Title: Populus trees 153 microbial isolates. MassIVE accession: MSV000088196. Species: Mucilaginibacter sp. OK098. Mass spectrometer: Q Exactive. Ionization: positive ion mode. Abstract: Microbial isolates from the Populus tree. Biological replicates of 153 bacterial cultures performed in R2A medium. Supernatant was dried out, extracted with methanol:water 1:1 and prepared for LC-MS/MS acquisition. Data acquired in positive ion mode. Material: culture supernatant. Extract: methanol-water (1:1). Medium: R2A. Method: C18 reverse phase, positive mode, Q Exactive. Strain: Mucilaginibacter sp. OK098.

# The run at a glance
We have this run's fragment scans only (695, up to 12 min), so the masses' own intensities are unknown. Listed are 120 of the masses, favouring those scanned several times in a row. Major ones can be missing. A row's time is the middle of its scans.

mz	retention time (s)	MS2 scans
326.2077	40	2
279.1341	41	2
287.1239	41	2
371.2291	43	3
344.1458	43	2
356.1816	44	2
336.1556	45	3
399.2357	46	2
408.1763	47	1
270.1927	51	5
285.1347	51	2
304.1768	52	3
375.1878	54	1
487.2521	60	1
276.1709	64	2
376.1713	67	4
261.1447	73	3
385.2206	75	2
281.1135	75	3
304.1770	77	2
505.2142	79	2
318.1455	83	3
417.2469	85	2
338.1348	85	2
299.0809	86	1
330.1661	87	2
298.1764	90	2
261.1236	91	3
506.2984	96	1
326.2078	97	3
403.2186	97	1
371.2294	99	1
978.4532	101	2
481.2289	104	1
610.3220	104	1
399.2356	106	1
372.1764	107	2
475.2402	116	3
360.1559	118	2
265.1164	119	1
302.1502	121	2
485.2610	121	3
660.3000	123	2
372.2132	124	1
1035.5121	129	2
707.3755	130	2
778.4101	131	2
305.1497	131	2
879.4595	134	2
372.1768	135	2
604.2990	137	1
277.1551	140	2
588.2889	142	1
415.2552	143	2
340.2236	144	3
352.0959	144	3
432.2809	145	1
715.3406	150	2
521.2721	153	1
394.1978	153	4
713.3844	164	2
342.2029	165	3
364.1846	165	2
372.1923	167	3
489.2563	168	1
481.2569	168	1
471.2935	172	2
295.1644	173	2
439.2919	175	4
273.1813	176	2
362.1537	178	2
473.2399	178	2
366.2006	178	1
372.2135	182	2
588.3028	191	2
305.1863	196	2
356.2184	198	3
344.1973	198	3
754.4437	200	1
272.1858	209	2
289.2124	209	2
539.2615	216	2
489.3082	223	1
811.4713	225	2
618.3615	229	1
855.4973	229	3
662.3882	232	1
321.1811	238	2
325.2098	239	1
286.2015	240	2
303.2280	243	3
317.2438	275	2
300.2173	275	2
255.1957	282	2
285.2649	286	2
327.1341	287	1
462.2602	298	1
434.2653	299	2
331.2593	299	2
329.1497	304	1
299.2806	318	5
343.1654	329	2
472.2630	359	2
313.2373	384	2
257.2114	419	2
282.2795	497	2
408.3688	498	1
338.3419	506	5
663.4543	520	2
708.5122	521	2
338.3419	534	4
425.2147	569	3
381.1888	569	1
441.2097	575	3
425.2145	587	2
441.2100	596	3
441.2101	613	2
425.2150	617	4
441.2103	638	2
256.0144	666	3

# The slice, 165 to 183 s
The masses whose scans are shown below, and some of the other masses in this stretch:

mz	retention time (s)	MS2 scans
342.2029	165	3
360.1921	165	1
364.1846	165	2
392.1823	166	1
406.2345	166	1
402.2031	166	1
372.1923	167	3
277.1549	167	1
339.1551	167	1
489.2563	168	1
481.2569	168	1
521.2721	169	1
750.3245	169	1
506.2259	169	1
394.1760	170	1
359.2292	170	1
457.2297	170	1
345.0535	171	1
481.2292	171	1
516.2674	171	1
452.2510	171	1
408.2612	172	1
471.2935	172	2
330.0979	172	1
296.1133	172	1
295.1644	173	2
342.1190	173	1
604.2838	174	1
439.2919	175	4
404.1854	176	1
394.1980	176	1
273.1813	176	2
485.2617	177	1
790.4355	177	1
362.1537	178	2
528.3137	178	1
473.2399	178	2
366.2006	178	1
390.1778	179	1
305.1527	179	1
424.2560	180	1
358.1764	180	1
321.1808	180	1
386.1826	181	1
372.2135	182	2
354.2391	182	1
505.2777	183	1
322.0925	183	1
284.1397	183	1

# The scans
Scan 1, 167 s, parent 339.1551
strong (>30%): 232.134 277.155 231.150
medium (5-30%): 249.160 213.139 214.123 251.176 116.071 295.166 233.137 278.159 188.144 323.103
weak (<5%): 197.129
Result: Tentative composition C16H23N2O6+. This scan alone may not settle the call.
Peak assignments: 116.071: C5H10NO2+; 188.144: C13H18N+; 213.139: C14H17N2+; 214.123: C14H16NO+; 231.150: C14H19N2O+; 232.134: C14H18NO2+; 249.160: C14H21N2O2+ (loss of C2H2O4); 251.176: C14H23N2O2+ (loss of C2O4); 277.155: C15H21N2O3+ (loss of CH2O3); 295.166: C15H23N2O4+ (loss of CO2)

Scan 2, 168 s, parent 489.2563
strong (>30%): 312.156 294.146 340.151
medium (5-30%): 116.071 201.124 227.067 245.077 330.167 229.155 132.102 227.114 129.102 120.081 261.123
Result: Likely formula C21H36N4O9 ([M+H]+, ion C21H37N4O9+).
Peak assignments: 116.071: C5H10NO2+; 120.081: C8H10N+; 129.102: C6H13N2O+; 132.102: C6H14NO2+; 201.124: C9H17N2O3+; 227.067: C9H11N2O5+; 227.114: C9H15N4O3+; 229.155: C11H21N2O3+; 245.077: C9H13N2O6+; 261.123: C14H17N2O3+; 294.146: C14H20N3O4+; 312.156: C14H22N3O5+; 340.151: C15H22N3O6+

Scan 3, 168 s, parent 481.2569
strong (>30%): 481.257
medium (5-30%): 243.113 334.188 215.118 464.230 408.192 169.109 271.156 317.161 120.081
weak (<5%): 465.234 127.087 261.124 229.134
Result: Tentative composition C25H33N6O4+.
Peak assignments: 120.081: C8H10N+; 127.087: C6H11N2O+; 169.109: C7H13N4O+; 215.118: C13H15N2O+; 229.134: C14H17N2O+; 243.113: C14H15N2O2+; 261.124: C14H17N2O3+; 271.156: C15H19N4O+; 317.161: C16H21N4O3+; 334.188: C16H24N5O3+; 408.192: C23H26N3O4+ (loss of C2H7N3); 464.230: C25H30N5O4+ (loss of NH3); 481.257: precursor

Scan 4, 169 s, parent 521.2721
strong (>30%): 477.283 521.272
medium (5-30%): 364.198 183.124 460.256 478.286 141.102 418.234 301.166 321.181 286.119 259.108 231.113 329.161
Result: Tentative composition C24H37N6O7+.
Peak assignments: 141.102: C7H13N2O+; 183.124: C8H15N4O+; 231.113: C13H15N2O2+; 259.108: C14H15N2O3+; 286.119: C15H16N3O3+; 301.166: C16H21N4O2+; 321.181: C17H25N2O4+; 329.161: C17H21N4O3+; 364.198: C17H26N5O4+; 418.234: C22H32N3O5+; 460.256: C23H34N5O5+ (loss of CH3NO2); 477.283: C23H37N6O5+ (loss of CO2); 521.272: precursor

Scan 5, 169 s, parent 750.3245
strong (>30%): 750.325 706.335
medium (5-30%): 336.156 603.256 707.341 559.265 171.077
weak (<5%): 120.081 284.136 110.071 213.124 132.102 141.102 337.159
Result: Mass differences fit CO2 to 706.335. Fragments with one fitting formula: 171.077 C7H11N2O3+, 132.102 C6H14NO2+, 120.081 C8H10N+, 110.071 C5H8N3+.

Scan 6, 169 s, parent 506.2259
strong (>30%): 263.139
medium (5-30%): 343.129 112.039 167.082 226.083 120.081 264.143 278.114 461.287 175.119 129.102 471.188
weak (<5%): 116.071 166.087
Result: Likely formula C23H31N5O8 ([M+H]+, ion C23H32N5O8+).
Possible structures for C23H31N5O8 [M+H]+ (probability): 0.16 CC(=O)NC(CO)C(=O)NC(CC(N)=O)C(=O)N1CCCC1C(=O)NC(Cc1ccccc1)C(=O)O (in silico); 0.84 other
Peak assignments: 112.039: C5H6NO2+; 120.081: C8H10N+; 129.102: C6H13N2O+; 167.082: C8H11N2O2+; 175.119: C6H15N4O2+; 226.083: C9H12N3O4+; 263.139: C14H19N2O3+; 278.114: C13H16N3O4+; 343.129: C18H19N2O5+; 471.188: C23H27N4O7+ (loss of H2O + NH3)

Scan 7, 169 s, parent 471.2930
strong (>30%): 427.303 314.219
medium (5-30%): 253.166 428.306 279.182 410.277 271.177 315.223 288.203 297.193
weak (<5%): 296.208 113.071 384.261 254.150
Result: Mass differences fit CO2 to 427.303.

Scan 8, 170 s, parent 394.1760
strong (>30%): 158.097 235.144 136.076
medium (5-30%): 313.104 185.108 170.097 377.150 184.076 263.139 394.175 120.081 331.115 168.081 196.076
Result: Likely formula C22H23N3O4 ([M+H]+, ion C22H24N3O4+).
Possible structures for C22H23N3O4 [M+H]+ (probability): 0.10 CC1NC(C(=O)NC(Cc2ccc(O)cc2)C(=O)O)Cc2c1[nH]c1ccccc21 (in silico); 0.90 other
Peak assignments: 120.081: C8H10N+; 136.076: C8H10NO+; 158.097: C11H12N+; 168.081: C12H10N+; 170.097: C12H12N+; 184.076: C12H10NO+; 185.108: C12H13N2+; 196.076: C13H10NO+; 235.144: C13H19N2O2+; 263.139: C14H19N2O3+; 377.150: C22H21N2O4+ (loss of NH3); 394.175: precursor

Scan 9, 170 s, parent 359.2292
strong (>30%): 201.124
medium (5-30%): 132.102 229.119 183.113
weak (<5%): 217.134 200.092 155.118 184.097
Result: Composition C16H31N4O5+; not identified further.
Peak assignments: 132.102: C6H14NO2+; 183.113: C9H15N2O2+; 201.124: C9H17N2O3+; 217.134: C13H17N2O+; 229.119: C10H17N2O4+

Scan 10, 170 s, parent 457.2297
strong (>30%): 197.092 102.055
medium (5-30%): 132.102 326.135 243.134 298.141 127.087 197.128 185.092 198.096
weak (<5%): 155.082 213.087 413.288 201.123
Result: Likely formula C20H32N4O8 ([M+H]+, ion C20H33N4O8+).
Peak assignments: 102.055: C4H8NO2+; 127.087: C6H11N2O+; 132.102: C6H14NO2+; 155.082: C7H11N2O2+; 185.092: C8H13N2O3+; 197.092: C9H13N2O3+; 197.128: C10H17N2O2+; 243.134: C11H19N2O4+; 298.141: C13H20N3O5+; 326.135: C14H20N3O6+

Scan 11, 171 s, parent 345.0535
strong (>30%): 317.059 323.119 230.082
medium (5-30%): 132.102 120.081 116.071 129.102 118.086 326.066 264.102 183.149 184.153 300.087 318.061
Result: Mass differences fit CO to 317.059. Fragments with one fitting formula: 132.102 C6H14NO2+, 129.102 C6H13N2O+, 120.081 C8H10N+, 118.086 C5H12NO2+, 116.071 C5H10NO2+.

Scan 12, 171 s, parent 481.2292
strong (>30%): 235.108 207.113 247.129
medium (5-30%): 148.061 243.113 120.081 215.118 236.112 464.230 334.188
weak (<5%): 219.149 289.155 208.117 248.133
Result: Fragments with one fitting formula: 148.061 C5H10NO4+, 120.081 C8H10N+. Candidate ion formulas, none certain: C22H33N4O8+ 0.17.

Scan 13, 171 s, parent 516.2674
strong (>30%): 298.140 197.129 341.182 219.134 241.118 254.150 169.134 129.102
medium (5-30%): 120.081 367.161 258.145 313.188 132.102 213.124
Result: Likely formula C22H37N5O9 ([M+H]+, ion C22H38N5O9+). Likely class: Carboxylic acids and derivatives.
Peak assignments: 120.081: C8H10N+; 129.102: C6H13N2O+; 132.102: C6H14NO2+; 169.134: C9H17N2O+; 197.129: C10H17N2O2+; 213.124: C10H17N2O3+; 219.134: C9H19N2O4+; 241.118: C11H17N2O4+; 254.150: C12H20N3O3+; 258.145: C11H20N3O4+; 298.140: C13H20N3O5+; 313.188: C14H25N4O4+; 367.161: C16H23N4O6+

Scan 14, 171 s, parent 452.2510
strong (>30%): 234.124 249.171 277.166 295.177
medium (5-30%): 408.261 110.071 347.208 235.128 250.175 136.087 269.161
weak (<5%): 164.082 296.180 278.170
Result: Tentative composition C21H34N5O6+.
Peak assignments: 110.071: C5H8N3+; 136.087: C7H10N3+; 164.082: C8H10N3O+; 234.124: C12H16N3O2+; 249.171: C13H21N4O+; 269.161: C12H21N4O3+; 277.166: C14H21N4O2+; 295.177: C14H23N4O3+; 347.208: C18H27N4O3+; 408.261: C20H34N5O4+ (loss of CO2)

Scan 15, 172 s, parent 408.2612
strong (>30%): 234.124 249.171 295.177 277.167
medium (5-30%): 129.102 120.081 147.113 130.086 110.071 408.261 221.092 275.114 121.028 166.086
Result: Likely formula C20H33N5O4 ([M+H]+, ion C20H34N5O4+).
Peak assignments: 110.071: C5H8N3+; 120.081: C8H10N+; 121.028: C7H5O2+; 129.102: C6H13N2O+; 130.086: C6H12NO2+; 147.113: C6H15N2O2+; 166.086: C9H12NO2+; 221.092: C11H13N2O3+; 234.124: C12H16N3O2+; 249.171: C13H21N4O+; 277.167: C14H21N4O2+; 295.177: C14H23N4O3+; 408.261: precursor

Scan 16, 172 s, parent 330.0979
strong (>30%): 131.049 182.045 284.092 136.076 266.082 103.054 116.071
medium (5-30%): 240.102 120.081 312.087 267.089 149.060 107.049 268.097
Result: Likely formula C17H15NO6 ([M+H]+, ion C17H16NO6+).
Peak assignments: 103.054: C8H7+; 107.049: C7H7O+; 116.071: C5H10NO2+; 120.081: C8H10N+; 131.049: C9H7O+; 136.076: C8H10NO+; 149.060: C9H9O2+; 182.045: C8H8NO4+; 240.102: C15H14NO2+ (loss of C2H2O4); 266.082: C16H12NO3+ (loss of CH2O2 + H2O); 267.089: C16H13NO3+•; 268.097: C16H14NO3+ (loss of CH2O3); 284.092: C16H14NO4+ (loss of CH2O2); 312.087: C17H14NO5+ (loss of H2O)

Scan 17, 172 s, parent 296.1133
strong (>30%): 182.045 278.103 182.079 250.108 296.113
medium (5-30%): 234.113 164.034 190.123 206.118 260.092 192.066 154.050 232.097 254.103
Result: Composition C14H18NO6+; not identified further. Likely class: Carboxylic acids and derivatives.
Peak assignments: 154.050: C7H8NO3+; 164.034: C8H6NO3+; 182.045: C8H8NO4+; 190.123: C12H16NO+; 192.066: C10H10NO3+; 206.118: C12H16NO2+ (loss of C2H2O4); 232.097: C13H14NO3+ (loss of CH2O2 + H2O); 234.113: C13H16NO3+ (loss of CH2O3); 250.108: C13H16NO4+ (loss of CH2O2); 254.103: C12H16NO5+ (loss of C2H2O); 260.092: C14H14NO4+ (loss of 2 H2O); 278.103: C14H16NO5+ (loss of H2O); 296.113: precursor

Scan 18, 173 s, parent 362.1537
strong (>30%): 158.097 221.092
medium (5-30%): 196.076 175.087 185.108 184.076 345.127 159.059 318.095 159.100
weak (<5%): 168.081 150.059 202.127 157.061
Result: Likely formula C18H23N3O3S ([M+H]+, ion C18H24N3O3S+).
Possible structures for C18H23N3O3S [M+H]+ (probability): 0.18 CSCCC(NC(=O)C1Cc2c([nH]c3ccccc23)C(C)N1)C(=O)O (in silico); 0.82 other
Peak assignments: 150.059: C5H12NO2S+; 157.061: C6H9N2O3+; 158.097: C11H12N+; 159.059: C6H11N2OS+; 175.087: C10H11N2O+; 185.108: C12H13N2+; 221.092: C11H13N2O3+; 345.127: C18H21N2O3S+ (loss of NH3)

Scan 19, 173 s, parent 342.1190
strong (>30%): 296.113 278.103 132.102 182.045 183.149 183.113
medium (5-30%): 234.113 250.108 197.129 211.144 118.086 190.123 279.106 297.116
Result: Tentative composition C15H20NO8+. This ion alone may not settle the call.
Peak assignments: 118.086: C5H12NO2+; 132.102: C6H14NO2+; 182.045: C8H8NO4+; 190.123: C12H16NO+; 234.113: C13H16NO3+; 250.108: C13H16NO4+ (loss of C2H4O4); 278.103: C14H16NO5+ (loss of CH2O2 + H2O); 296.113: C14H18NO6+ (loss of CH2O2)

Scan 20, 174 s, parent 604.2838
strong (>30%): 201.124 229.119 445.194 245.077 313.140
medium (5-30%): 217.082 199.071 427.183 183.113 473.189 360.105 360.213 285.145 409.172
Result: Likely formula C25H41N5O12 ([M+H]+, ion C25H42N5O12+).
Peak assignments: 183.113: C9H15N2O2+; 199.071: C8H11N2O4+; 201.124: C9H17N2O3+; 217.082: C8H13N2O5+; 229.119: C10H17N2O4+; 245.077: C9H13N2O6+; 285.145: C13H21N2O5+; 313.140: C14H21N2O6+; 360.105: C13H18N3O9+; 360.213: C16H30N3O6+; 445.194: C18H29N4O9+; 473.189: C19H29N4O10+

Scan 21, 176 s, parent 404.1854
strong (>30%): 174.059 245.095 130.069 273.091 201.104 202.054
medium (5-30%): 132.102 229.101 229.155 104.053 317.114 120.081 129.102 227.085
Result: Likely formula C17H29N3O6S ([M+H]+, ion C17H30N3O6S+). Likely class: Carboxylic acids and derivatives.
Peak assignments: 104.053: C4H10NS+; 120.081: C8H10N+; 129.102: C6H13N2O+; 130.069: C6H12NS+; 132.102: C6H14NO2+; 174.059: C7H12NO2S+; 202.054: C8H12NO3S+; 227.085: C10H15N2O2S+; 229.101: C10H17N2O2S+; 229.155: C11H21N2O3+; 245.095: C10H17N2O3S+; 273.091: C11H17N2O4S+

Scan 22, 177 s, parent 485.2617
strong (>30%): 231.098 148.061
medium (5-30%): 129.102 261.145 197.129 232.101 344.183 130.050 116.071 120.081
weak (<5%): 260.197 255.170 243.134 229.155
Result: Likely formula C22H36N4O8 ([M+H]+, ion C22H37N4O8+). This scan alone may not settle the call.
Peak assignments: 116.071: C5H10NO2+; 120.081: C8H10N+; 129.102: C6H13N2O+; 130.050: C5H8NO3+; 148.061: C5H10NO4+; 197.129: C10H17N2O2+; 231.098: C9H15N2O5+; 260.197: C12H26N3O3+; 261.145: C11H21N2O5+; 344.183: C15H26N3O6+

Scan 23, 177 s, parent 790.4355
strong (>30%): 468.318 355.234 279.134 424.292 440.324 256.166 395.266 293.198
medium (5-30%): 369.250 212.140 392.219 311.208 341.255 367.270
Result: Unassigned.

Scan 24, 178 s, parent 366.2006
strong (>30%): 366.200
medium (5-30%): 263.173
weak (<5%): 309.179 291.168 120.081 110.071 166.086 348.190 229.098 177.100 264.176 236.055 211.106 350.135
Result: Likely formula C16H29N3O5 ([M+Na]+, ion C16H29N3NaO5+). Likely class: Polypeptides.
Peak assignments: 110.071: C5H8N3+; 120.081: C8H10N+; 166.086: C9H12NO2+; 177.100: C8H14N2NaO+; 211.106: C8H16N2NaO3+; 229.098: C13H13N2O2+; 263.173: C13H24N2NaO2+; 291.168: C14H24N2NaO3+ (loss of C2H5NO2); 309.179: C14H26N2NaO4+ (loss of C2H3NO); 348.190: C16H27N3NaO4+ (loss of H2O); 366.200: precursor

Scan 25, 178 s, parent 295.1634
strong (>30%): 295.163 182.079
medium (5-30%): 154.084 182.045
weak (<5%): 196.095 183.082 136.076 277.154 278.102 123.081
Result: Likely formula C13H24N2O4 ([M+Na]+, ion C13H24N2NaO4+). Likely class: Carboxylic acids and derivatives.
Peak assignments: 154.084: C6H13NNaO2+; 182.079: C7H13NNaO3+; 196.095: C8H15NNaO3+ (loss of C5H9NO); 295.163: precursor

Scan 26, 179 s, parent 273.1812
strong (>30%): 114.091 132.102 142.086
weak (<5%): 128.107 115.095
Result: Likely formula C13H24N2O4 ([M+H]+, ion C13H25N2O4+). Likely class: Carboxylic acids and derivatives.
Peak assignments: 114.091: C6H12NO+; 132.102: C6H14NO2+; 142.086: C7H12NO2+

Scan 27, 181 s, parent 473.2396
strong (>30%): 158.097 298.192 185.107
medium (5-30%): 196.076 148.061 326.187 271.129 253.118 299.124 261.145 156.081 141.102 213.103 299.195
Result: Likely formula C24H32N4O6 ([M+H]+, ion C24H33N4O6+).
Peak assignments: 141.102: C7H13N2O+; 148.061: C5H10NO4+; 156.081: C11H10N+; 158.097: C11H12N+; 185.107: C12H13N2+; 196.076: C13H10NO+; 213.103: C13H13N2O+; 253.118: C12H17N2O4+; 261.145: C11H21N2O5+; 271.129: C12H19N2O5+; 298.192: C18H24N3O+; 299.124: C13H19N2O6+; 326.187: C19H24N3O2+

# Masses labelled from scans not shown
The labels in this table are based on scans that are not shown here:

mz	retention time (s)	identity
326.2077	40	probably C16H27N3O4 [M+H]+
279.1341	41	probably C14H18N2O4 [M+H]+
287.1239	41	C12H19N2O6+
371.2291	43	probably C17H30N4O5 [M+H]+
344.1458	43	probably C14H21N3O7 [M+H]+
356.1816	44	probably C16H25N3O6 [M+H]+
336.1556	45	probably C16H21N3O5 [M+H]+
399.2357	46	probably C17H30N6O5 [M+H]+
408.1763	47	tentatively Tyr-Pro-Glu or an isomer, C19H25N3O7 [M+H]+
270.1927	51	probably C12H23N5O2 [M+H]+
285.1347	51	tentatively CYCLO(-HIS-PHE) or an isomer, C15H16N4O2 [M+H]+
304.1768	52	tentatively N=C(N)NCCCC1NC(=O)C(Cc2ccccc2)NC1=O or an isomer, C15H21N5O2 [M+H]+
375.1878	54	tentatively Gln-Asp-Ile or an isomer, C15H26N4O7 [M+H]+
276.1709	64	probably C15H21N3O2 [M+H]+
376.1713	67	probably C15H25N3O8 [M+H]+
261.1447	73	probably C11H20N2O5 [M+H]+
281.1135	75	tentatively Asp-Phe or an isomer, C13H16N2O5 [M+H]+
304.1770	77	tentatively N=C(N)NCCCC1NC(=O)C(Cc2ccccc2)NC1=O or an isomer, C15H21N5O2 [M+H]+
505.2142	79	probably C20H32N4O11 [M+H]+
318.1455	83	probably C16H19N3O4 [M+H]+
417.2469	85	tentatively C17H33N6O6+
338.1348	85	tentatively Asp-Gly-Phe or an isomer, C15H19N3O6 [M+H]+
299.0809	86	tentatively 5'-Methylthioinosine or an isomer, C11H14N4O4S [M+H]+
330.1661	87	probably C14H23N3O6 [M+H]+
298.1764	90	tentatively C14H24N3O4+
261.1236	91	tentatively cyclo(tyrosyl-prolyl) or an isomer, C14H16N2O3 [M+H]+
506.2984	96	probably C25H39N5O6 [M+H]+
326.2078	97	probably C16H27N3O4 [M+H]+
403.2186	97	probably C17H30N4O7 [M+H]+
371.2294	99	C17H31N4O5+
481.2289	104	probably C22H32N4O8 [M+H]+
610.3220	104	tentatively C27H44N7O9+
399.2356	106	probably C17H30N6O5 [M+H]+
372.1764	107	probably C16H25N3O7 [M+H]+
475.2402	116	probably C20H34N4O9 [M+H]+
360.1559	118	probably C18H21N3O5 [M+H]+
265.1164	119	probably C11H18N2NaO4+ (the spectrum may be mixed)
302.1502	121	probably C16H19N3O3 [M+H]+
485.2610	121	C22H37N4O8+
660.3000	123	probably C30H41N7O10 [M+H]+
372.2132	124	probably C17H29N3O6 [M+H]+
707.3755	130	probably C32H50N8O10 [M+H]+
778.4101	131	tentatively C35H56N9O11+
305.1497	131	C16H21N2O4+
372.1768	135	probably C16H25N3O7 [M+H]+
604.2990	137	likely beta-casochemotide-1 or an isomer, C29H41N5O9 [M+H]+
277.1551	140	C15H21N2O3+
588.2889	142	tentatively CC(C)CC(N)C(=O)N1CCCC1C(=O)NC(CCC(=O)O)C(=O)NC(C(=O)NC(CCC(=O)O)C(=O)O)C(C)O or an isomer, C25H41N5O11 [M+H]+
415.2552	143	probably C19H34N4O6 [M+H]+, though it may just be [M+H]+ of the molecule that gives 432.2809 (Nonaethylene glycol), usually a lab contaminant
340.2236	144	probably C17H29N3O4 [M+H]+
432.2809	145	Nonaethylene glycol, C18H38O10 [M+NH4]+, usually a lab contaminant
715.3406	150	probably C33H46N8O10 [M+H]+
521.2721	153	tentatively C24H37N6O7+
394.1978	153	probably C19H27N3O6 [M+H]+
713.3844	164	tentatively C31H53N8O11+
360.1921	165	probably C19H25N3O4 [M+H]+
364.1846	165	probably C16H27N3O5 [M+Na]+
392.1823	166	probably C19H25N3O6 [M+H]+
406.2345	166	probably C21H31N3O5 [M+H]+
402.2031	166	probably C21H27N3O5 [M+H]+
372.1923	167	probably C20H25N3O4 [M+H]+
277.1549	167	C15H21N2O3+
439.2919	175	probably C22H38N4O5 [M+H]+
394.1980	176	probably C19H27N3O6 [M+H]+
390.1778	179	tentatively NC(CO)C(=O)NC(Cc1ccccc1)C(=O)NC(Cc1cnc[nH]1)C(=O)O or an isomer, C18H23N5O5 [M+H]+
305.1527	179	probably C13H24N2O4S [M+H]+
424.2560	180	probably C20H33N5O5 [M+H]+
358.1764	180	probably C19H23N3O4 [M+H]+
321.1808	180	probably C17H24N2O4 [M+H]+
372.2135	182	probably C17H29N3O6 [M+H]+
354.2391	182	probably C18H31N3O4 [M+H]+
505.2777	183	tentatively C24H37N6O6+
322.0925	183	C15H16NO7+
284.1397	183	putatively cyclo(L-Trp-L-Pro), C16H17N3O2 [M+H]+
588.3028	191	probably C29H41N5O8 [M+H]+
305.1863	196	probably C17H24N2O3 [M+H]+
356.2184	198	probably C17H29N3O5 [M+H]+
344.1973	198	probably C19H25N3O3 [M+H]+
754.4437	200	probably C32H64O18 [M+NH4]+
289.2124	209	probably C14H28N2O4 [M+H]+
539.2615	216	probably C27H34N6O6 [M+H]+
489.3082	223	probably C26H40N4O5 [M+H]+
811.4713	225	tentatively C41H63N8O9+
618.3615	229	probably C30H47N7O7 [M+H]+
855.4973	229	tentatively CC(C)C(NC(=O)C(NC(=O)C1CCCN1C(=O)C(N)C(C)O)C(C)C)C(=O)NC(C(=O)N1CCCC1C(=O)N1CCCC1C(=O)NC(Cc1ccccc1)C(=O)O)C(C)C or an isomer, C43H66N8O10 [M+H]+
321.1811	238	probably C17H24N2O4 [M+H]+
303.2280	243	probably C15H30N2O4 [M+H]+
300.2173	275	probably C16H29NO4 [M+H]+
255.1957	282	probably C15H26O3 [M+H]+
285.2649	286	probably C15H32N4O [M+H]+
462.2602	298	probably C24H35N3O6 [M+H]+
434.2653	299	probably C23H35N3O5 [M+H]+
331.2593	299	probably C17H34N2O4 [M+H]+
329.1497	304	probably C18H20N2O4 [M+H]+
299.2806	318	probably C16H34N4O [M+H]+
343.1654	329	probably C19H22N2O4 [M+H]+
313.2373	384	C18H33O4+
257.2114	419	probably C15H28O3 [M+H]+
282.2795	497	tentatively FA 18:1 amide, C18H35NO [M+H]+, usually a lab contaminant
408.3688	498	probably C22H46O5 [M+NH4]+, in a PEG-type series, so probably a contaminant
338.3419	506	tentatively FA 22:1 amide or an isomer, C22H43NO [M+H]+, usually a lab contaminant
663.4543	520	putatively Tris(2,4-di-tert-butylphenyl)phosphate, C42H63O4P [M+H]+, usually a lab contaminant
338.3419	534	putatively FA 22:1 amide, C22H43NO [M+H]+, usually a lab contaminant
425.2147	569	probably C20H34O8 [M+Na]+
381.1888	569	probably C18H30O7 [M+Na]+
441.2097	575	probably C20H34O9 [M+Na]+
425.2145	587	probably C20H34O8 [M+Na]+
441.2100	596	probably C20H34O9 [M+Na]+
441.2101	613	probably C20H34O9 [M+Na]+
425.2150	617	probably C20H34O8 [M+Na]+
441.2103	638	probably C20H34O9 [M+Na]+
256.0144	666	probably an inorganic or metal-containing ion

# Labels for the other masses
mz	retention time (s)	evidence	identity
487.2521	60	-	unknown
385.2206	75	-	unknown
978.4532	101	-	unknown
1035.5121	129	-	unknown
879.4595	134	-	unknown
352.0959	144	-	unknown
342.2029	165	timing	probably [M+H]+ of the molecule that gives 364.1846 (C16H27N3O5)
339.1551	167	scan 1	tentatively C16H23N2O6+
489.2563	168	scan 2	probably C21H36N4O9 [M+H]+
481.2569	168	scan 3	tentatively C25H33N6O4+
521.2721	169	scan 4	tentatively C24H37N6O7+
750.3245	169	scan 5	unknown
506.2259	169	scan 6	probably C23H31N5O8 [M+H]+
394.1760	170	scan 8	probably C22H23N3O4 [M+H]+
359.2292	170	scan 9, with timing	probably [M+NH4]+ of the molecule that gives 364.1846 (C16H27N3O5)
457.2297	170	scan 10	probably C20H32N4O8 [M+H]+
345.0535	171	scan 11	unknown
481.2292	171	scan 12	unknown
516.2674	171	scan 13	probably C22H37N5O9 [M+H]+
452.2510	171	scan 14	tentatively C21H34N5O6+
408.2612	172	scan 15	probably C20H33N5O4 [M+H]+
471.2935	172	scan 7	unknown
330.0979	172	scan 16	probably C17H15NO6 [M+H]+
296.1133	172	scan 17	C14H18NO6+
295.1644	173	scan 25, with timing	probably [M+Na]+ of the molecule that gives 273.1813 (C13H24N2O4)
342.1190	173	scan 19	tentatively C15H20NO8+
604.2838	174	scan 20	probably C25H41N5O12 [M+H]+
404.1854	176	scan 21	probably C17H29N3O6S [M+H]+
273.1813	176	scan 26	probably C13H24N2O4 [M+H]+
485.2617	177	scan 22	probably C22H36N4O8 [M+H]+
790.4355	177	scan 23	unknown
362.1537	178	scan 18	probably C18H23N3O3S [M+H]+
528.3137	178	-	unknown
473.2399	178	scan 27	probably C24H32N4O6 [M+H]+
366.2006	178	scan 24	probably C16H29N3O5 [M+Na]+
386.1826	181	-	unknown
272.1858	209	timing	probably [M+H-NH3]+ of the molecule that gives 289.2124 (C14H28N2O4)
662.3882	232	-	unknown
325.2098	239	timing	probably [M+Na]+ of the molecule that gives 303.2280 (C15H30N2O4)
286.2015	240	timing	probably [M+H-NH3]+ of the molecule that gives 303.2280 (C15H30N2O4)
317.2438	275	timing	probably [M+NH4]+ of the molecule that gives 300.2173 (C16H29NO4)
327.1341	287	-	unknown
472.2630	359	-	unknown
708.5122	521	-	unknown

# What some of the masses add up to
- At 165 s, 3 masses probably come from one molecule, C16H27N3O5: 364.1846 [M+Na]+, 342.2029 [M+H]+ and 359.2292 [M+NH4]+.
- At 176 s, 2 masses probably come from one molecule, C13H24N2O4: 273.1813 [M+H]+ and 295.1644 [M+Na]+.
- At 209 s, 2 masses probably come from one molecule, C14H28N2O4: 289.2124 [M+H]+ and 272.1858 [M+H-NH3]+.
- At 243 s, 3 masses probably come from one molecule, C15H30N2O4: 303.2280 [M+H]+, 325.2098 [M+Na]+ and 286.2015 [M+H-NH3]+.
- At 275 s, 2 masses probably come from one molecule, C16H29NO4: 300.2173 [M+H]+ and 317.2438 [M+NH4]+.